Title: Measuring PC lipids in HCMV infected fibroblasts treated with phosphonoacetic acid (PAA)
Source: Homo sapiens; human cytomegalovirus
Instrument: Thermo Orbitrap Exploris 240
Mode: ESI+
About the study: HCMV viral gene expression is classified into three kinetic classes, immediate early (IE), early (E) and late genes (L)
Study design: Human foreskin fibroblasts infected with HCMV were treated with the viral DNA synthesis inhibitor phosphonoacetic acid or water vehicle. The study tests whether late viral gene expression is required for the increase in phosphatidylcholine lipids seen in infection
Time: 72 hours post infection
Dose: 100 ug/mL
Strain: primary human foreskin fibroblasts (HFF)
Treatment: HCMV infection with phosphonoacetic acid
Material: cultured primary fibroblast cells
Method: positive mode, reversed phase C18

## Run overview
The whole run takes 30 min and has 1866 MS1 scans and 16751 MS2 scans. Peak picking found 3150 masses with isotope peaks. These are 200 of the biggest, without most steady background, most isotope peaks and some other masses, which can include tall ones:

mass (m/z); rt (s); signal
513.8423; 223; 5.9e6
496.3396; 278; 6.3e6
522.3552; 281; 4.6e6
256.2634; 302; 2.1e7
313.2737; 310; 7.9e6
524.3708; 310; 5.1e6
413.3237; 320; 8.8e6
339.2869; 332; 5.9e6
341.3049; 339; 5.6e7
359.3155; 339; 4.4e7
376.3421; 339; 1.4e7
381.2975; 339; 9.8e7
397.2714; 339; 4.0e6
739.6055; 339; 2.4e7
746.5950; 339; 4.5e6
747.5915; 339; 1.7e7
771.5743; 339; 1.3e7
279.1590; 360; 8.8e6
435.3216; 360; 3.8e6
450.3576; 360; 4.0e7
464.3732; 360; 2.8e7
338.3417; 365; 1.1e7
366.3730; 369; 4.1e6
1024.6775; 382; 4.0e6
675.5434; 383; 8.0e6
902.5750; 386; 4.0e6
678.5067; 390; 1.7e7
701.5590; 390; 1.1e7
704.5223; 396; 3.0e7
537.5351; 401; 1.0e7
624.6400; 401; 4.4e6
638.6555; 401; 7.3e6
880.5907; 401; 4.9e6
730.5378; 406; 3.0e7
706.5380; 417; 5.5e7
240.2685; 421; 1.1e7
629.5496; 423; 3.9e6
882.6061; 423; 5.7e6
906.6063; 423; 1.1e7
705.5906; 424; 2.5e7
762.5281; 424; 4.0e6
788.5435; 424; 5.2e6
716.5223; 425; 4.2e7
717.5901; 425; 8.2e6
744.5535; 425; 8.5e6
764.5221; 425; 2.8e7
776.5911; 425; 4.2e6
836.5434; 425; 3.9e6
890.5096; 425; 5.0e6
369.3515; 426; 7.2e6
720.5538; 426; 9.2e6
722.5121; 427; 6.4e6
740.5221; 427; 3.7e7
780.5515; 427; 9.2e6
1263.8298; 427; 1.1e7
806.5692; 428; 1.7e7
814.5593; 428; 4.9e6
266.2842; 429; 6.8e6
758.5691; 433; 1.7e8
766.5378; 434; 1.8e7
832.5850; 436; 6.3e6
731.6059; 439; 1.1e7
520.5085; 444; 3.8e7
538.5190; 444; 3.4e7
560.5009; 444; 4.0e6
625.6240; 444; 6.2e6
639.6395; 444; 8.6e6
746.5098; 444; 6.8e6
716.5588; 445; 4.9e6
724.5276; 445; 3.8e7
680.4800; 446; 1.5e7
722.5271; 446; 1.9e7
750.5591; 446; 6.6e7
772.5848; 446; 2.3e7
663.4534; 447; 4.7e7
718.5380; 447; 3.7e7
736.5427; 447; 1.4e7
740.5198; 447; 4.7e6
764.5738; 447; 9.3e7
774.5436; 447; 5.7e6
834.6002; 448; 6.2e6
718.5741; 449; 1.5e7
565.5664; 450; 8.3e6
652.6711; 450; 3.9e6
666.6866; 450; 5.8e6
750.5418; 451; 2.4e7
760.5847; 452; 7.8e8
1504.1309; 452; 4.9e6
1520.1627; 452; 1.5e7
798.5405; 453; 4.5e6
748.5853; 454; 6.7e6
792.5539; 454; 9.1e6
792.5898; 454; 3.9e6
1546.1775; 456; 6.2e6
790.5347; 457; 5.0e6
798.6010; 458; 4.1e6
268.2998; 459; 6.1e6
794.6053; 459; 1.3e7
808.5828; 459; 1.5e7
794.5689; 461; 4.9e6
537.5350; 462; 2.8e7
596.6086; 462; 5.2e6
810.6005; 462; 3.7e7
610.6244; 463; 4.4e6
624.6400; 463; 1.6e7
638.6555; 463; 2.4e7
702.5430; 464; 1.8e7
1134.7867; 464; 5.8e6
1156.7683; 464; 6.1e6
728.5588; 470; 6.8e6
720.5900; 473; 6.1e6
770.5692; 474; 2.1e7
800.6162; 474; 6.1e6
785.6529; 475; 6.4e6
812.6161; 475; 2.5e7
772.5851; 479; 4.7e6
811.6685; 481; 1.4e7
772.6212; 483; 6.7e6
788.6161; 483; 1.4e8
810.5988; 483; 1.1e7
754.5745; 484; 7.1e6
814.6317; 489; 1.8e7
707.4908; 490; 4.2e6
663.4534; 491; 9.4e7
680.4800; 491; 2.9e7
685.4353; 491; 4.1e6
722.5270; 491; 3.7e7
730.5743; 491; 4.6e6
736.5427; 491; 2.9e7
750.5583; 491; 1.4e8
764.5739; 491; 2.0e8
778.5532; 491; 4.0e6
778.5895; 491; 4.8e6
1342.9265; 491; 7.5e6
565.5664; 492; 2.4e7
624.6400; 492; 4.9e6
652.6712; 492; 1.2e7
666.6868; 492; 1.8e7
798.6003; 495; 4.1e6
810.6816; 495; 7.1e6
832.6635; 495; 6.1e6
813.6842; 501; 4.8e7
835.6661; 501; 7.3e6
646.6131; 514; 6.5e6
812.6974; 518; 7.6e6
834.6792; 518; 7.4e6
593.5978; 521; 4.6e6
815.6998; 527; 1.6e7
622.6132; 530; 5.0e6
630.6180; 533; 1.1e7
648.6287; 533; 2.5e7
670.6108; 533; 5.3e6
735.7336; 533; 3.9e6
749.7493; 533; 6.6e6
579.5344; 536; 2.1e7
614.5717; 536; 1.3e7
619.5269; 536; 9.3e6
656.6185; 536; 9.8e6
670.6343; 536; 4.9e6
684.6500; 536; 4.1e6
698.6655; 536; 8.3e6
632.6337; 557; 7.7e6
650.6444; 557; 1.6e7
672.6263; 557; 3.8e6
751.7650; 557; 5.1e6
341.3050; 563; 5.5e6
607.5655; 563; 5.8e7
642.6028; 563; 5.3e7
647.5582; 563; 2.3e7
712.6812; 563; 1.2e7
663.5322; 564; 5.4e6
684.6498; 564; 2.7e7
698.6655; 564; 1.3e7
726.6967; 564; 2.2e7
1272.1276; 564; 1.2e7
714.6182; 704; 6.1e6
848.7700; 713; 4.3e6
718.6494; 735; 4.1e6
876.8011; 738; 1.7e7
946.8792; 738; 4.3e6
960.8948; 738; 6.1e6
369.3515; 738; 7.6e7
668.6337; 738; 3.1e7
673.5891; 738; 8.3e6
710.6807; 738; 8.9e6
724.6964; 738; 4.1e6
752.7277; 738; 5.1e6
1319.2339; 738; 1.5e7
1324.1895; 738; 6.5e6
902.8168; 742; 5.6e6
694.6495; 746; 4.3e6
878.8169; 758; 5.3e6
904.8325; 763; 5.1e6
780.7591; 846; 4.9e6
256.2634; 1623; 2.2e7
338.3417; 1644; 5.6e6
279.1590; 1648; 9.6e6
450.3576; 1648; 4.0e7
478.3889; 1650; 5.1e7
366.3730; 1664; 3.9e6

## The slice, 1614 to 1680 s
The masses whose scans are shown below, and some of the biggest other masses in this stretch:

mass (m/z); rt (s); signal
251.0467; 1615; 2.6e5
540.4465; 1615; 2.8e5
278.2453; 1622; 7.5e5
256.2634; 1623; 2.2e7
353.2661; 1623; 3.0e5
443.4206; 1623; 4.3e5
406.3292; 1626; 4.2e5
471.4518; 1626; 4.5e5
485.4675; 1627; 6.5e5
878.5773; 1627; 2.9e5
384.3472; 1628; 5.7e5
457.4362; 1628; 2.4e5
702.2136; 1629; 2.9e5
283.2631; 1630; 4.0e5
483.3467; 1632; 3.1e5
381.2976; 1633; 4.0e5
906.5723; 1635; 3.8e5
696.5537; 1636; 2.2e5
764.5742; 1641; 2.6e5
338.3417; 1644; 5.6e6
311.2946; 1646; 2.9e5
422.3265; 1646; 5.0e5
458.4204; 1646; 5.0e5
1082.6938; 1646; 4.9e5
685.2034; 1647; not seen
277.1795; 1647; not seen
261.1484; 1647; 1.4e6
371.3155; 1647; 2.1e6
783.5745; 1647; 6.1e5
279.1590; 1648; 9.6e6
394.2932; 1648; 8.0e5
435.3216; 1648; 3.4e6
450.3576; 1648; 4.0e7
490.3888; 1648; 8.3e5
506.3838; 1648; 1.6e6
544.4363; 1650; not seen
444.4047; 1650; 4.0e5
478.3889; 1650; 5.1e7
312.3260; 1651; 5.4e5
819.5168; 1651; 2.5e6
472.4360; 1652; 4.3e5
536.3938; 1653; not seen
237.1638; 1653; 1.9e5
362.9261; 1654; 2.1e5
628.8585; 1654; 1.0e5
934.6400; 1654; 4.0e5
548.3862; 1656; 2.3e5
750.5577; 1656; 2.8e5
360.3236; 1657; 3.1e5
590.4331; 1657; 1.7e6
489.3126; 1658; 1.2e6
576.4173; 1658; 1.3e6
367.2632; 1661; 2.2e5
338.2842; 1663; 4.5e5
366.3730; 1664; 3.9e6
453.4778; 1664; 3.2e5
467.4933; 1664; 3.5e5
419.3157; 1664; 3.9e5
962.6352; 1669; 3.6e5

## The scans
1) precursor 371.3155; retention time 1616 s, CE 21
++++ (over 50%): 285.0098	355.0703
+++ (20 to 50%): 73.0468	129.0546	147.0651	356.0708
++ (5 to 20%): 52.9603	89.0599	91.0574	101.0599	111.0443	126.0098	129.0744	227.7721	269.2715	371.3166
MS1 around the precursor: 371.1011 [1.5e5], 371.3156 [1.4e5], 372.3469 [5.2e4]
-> Reads as siloxane background ion. The spectrum may be mixed.

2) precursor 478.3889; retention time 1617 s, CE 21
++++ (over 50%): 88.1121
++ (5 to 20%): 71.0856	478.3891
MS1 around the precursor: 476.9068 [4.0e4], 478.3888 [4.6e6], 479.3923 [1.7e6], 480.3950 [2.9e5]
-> Tentative composition C29H52NO4+.
Assigned peaks:
- 71.0856 C5H11+
- 88.1121 C5H14N+
- 478.3891 precursor

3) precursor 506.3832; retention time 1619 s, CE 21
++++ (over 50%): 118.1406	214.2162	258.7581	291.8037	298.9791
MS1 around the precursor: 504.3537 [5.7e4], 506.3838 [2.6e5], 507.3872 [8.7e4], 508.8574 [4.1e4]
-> Composition C30H52NO5+; not identified further. This scan alone may not settle the call. Much of the strong signal is not assigned to this ion.

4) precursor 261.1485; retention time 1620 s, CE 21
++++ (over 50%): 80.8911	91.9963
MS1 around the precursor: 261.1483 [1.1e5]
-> Composition C16H21O3+; not identified further. This scan alone may not settle the call.

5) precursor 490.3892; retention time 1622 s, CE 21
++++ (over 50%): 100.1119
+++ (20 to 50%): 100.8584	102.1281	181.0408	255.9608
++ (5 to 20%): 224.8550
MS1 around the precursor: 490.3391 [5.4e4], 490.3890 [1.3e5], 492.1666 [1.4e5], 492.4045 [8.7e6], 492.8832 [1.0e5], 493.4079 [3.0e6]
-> Tentative composition C30H52NO4+.
Assigned peaks:
- 100.1119 C6H14N+
- 102.1281 C6H16N+

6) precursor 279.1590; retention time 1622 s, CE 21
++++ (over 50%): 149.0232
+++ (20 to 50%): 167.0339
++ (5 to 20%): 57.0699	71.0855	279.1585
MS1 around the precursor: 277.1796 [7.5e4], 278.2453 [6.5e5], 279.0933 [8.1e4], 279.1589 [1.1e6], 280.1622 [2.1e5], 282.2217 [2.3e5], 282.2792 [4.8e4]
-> Tentatively MEHP, CCCCC(CC)COC(=O)c1ccccc1C(=O)O (C16H22O4, [M+H]+).
Assigned peaks:
- 57.0699 C4H9+
- 71.0855 C5H11+
- 149.0232 C8H5O3+ loss of C8H18O
- 167.0339 C8H7O4+ loss of C8H16
- 279.1585 precursor
Candidates for C16H22O4 [M+H]+, with the chance of each:
- MEHP, CCCCC(CC)COC(=O)c1ccccc1C(=O)O (0.67)
- Octyl hydrogen phthalate, CCCCCCCCOC(=O)c1ccccc1C(=O)O (0.04)
- something else (0.29)

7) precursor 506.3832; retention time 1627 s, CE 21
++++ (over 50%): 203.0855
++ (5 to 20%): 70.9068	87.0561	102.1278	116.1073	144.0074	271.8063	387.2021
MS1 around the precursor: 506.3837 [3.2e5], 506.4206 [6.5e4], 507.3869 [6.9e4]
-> Tentative composition C30H52NO5+. This scan alone may not settle the call.
Assigned peaks:
- 102.1278 C6H16N+
- 116.1073 C6H14NO+
- 203.0855 C16H11+

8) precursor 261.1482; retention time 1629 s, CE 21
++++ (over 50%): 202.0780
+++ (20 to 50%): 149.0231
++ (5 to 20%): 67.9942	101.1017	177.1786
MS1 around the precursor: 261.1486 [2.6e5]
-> Tentative composition C16H21O3+.

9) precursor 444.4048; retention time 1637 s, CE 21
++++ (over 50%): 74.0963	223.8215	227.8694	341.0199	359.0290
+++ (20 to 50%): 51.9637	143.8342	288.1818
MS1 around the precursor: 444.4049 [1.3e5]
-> Tentative composition C26H54NO4+. This scan alone may not settle the call. Much of the strong signal is not assigned to this ion.

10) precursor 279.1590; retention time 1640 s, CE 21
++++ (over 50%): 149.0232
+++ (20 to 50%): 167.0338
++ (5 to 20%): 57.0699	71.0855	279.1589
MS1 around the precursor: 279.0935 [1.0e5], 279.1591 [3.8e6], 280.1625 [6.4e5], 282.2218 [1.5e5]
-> Tentatively MEHP, CCCCC(CC)COC(=O)c1ccccc1C(=O)O (C16H22O4, [M+H]+).
Assigned peaks:
- 57.0699 C4H9+
- 71.0855 C5H11+
- 149.0232 C8H5O3+ loss of C8H18O
- 167.0338 C8H7O4+ loss of C8H16
- 279.1589 precursor
Candidates for C16H22O4 [M+H]+, with the chance of each:
- MEHP, CCCCC(CC)COC(=O)c1ccccc1C(=O)O (0.67)
- Octyl hydrogen phthalate, CCCCCCCCOC(=O)c1ccccc1C(=O)O (0.04)
- something else (0.29)

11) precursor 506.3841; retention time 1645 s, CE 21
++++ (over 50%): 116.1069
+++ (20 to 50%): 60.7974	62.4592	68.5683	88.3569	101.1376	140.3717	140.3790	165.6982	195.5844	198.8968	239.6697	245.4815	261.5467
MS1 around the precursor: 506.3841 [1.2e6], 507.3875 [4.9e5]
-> Tentative composition C30H52NO5+. Much of the strong signal is not assigned to this ion.

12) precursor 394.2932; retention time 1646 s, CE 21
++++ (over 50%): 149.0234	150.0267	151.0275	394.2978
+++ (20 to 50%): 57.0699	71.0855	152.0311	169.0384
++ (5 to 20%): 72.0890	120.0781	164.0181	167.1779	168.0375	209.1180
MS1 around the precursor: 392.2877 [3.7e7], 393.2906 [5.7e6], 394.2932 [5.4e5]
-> No annotation.

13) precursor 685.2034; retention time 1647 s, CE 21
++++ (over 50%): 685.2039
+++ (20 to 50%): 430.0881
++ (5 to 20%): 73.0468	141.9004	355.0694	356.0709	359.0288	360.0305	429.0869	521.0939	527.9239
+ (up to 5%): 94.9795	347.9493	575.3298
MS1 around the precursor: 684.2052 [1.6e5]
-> Reads as siloxane background ion.

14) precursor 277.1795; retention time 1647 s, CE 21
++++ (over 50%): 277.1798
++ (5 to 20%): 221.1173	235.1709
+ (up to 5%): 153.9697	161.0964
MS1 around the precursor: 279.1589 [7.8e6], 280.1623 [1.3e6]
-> Tentative composition C17H25O3+.
Assigned peaks:
- 161.0964 C11H13O+ loss of C6H12O2
- 221.1173 C13H17O3+ loss of C4H8
- 277.1798 precursor

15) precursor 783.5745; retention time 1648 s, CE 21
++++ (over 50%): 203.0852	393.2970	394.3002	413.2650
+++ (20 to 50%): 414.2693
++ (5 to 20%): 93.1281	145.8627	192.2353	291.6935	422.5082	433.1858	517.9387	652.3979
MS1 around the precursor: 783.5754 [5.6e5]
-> Ion C46H80NaO8+, likely [M+Na]+ of C46H80O8; structure open. This scan alone may not settle the call.
Assigned peaks:
- 203.0852 C16H11+
- 393.2970 C22H42NaO4+
- 413.2650 C24H38NaO4+

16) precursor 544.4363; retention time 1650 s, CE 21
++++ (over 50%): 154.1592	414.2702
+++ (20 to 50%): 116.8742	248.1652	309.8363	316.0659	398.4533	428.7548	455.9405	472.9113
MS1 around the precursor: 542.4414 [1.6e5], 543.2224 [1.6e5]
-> Tentative composition C34H58NO4+. This scan alone may not settle the call. Much of the strong signal is not assigned to this ion.

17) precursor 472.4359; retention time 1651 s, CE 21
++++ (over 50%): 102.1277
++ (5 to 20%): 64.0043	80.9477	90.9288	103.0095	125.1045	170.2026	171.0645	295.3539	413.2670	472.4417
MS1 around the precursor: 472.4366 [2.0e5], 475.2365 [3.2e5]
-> Tentative formulas, best first: C28H58NO4+, score 0.21.

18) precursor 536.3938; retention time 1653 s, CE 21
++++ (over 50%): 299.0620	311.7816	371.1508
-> Tentative composition C31H54NO6+. Another ion of the same compound would help confirm this.

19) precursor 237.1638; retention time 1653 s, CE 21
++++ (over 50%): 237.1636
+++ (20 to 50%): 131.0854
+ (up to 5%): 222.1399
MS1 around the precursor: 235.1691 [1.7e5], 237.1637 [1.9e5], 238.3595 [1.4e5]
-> Composition C18H21+; not identified further. This scan alone may not settle the call.
Assigned peaks:
- 131.0854 C10H11+ loss of C8H10
- 237.1636 precursor
Candidates, with the chance of each:
- 1,1-bis(3,5-dimethylphenyl)ethanol, Cc1cc(C)cc(C(C)(O)c2cc(C)cc(C)c2)c1 as [M+H-H2O]+ (0.07)
- 1-[1-(3,5-dimethylphenyl)ethenyl]-3,5-dimethylbenzene, C=C(c1cc(C)cc(C)c1)c1cc(C)cc(C)c1 as [M+H]+ (0.03)
- something else (0.90)

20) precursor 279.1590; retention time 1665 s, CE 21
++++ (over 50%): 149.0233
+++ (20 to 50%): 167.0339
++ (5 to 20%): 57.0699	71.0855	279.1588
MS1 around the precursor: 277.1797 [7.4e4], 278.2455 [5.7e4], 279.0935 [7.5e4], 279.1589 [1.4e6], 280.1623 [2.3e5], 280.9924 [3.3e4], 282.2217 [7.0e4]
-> Tentatively MEHP, CCCCC(CC)COC(=O)c1ccccc1C(=O)O (C16H22O4, [M+H]+).
Assigned peaks:
- 57.0699 C4H9+
- 71.0855 C5H11+
- 149.0233 C8H5O3+ loss of C8H18O
- 167.0339 C8H7O4+ loss of C8H16
- 279.1588 precursor
Candidates for C16H22O4 [M+H]+, with the chance of each:
- MEHP, CCCCC(CC)COC(=O)c1ccccc1C(=O)O (0.67)
- Octyl hydrogen phthalate, CCCCCCCCOC(=O)c1ccccc1C(=O)O (0.04)
- something else (0.29)

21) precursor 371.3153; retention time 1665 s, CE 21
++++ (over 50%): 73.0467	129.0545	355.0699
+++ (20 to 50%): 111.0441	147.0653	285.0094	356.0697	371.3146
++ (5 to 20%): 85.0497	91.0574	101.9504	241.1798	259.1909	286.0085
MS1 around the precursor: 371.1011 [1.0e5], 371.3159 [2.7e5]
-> Composition C22H43O4+; not identified further. This scan alone may not settle the call.

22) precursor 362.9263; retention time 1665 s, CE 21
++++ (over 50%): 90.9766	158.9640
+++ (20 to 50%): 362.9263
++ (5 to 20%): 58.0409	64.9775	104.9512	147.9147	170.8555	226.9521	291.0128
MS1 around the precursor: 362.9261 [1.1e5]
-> Reads as salt cluster ion.

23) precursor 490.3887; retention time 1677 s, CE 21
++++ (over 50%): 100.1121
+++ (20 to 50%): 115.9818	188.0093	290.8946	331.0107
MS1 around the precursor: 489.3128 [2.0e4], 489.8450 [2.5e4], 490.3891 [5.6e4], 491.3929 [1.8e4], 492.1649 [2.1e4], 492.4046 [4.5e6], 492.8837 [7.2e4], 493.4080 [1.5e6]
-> Tentative composition C30H52NO4+.

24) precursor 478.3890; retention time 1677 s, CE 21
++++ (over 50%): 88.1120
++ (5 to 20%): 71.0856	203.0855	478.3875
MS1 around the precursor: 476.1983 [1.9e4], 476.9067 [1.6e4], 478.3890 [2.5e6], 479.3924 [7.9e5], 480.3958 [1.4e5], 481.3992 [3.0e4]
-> Tentative composition C29H52NO4+.
Assigned peaks:
- 71.0856 C5H11+
- 88.1120 C5H14N+
- 478.3875 precursor

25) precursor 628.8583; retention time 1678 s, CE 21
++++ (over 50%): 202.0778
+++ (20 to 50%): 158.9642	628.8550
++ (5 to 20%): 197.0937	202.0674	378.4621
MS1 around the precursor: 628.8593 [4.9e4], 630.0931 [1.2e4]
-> Reads as inorganic or metal-containing ion. This scan alone may not settle the call.

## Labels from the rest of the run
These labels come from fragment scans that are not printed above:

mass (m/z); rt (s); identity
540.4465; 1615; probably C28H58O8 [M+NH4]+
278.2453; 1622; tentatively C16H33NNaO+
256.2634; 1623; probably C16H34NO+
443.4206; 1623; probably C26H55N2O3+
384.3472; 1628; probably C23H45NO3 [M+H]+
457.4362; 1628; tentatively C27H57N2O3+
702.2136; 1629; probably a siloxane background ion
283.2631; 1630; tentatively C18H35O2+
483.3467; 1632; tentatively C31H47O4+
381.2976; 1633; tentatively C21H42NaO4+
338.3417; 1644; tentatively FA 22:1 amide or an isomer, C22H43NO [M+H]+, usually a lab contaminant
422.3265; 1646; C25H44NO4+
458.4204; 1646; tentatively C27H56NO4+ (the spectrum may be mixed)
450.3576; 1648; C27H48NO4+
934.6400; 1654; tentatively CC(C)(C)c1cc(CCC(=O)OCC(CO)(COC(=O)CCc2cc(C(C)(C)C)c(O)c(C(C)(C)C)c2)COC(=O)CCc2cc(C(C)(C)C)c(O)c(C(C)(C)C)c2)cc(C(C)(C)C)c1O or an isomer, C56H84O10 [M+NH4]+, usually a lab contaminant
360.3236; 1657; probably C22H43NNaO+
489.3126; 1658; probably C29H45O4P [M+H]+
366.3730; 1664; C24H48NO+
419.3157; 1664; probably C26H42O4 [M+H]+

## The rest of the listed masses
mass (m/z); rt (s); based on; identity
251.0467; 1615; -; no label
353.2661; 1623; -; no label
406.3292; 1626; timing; probably [M+Na]+ of the molecule that gives 384.3472 (C23H45NO3)
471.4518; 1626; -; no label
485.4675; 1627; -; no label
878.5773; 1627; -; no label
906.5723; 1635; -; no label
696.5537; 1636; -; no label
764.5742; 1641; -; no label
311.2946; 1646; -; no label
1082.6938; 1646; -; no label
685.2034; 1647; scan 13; probably a siloxane background ion (not in the survey scan, so doubtful)
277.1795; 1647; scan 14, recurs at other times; tentatively C17H25O3+ (not in the survey scan, so doubtful) (perhaps background, or a peak's tail)
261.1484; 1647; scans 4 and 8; probably C16H21O3+
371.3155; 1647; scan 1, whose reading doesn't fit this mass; no label
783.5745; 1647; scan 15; probably C46H80O8 [M+Na]+
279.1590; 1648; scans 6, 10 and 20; tentatively MEHP, C16H22O4 [M+H]+, usually a lab contaminant
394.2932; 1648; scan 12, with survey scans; probably an isotope peak of 391.2842
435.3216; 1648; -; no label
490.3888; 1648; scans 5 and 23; tentatively C30H52NO4+
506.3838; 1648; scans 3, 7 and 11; probably C30H52NO5+ (the spectrum may be mixed)
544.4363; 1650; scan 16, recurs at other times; tentatively C34H58NO4+ (the spectrum may be mixed) (not in the survey scan, so doubtful) (perhaps background, or a peak's tail)
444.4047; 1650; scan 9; tentatively C26H54NO4+ (the spectrum may be mixed)
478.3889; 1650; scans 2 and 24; tentatively C29H52NO4+
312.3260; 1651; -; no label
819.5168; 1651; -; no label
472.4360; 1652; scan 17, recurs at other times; no label (perhaps background, or a peak's tail)
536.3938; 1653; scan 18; tentatively C31H54NO6+ (not in the survey scan, so doubtful)
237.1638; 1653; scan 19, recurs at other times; probably C18H21+ (perhaps background, or a peak's tail)
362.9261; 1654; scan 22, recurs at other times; probably a salt cluster ion (perhaps background, or a peak's tail)
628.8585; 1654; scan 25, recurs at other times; probably an inorganic or metal-containing ion (perhaps background, or a peak's tail)
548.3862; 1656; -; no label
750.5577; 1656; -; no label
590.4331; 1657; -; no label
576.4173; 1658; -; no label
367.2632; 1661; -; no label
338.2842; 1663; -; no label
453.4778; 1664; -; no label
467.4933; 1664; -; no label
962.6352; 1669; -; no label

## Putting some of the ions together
- At 1628 s, 2 masses probably come from one molecule, C23H45NO3: 384.3472 [M+H]+ and 406.3292 [M+Na]+.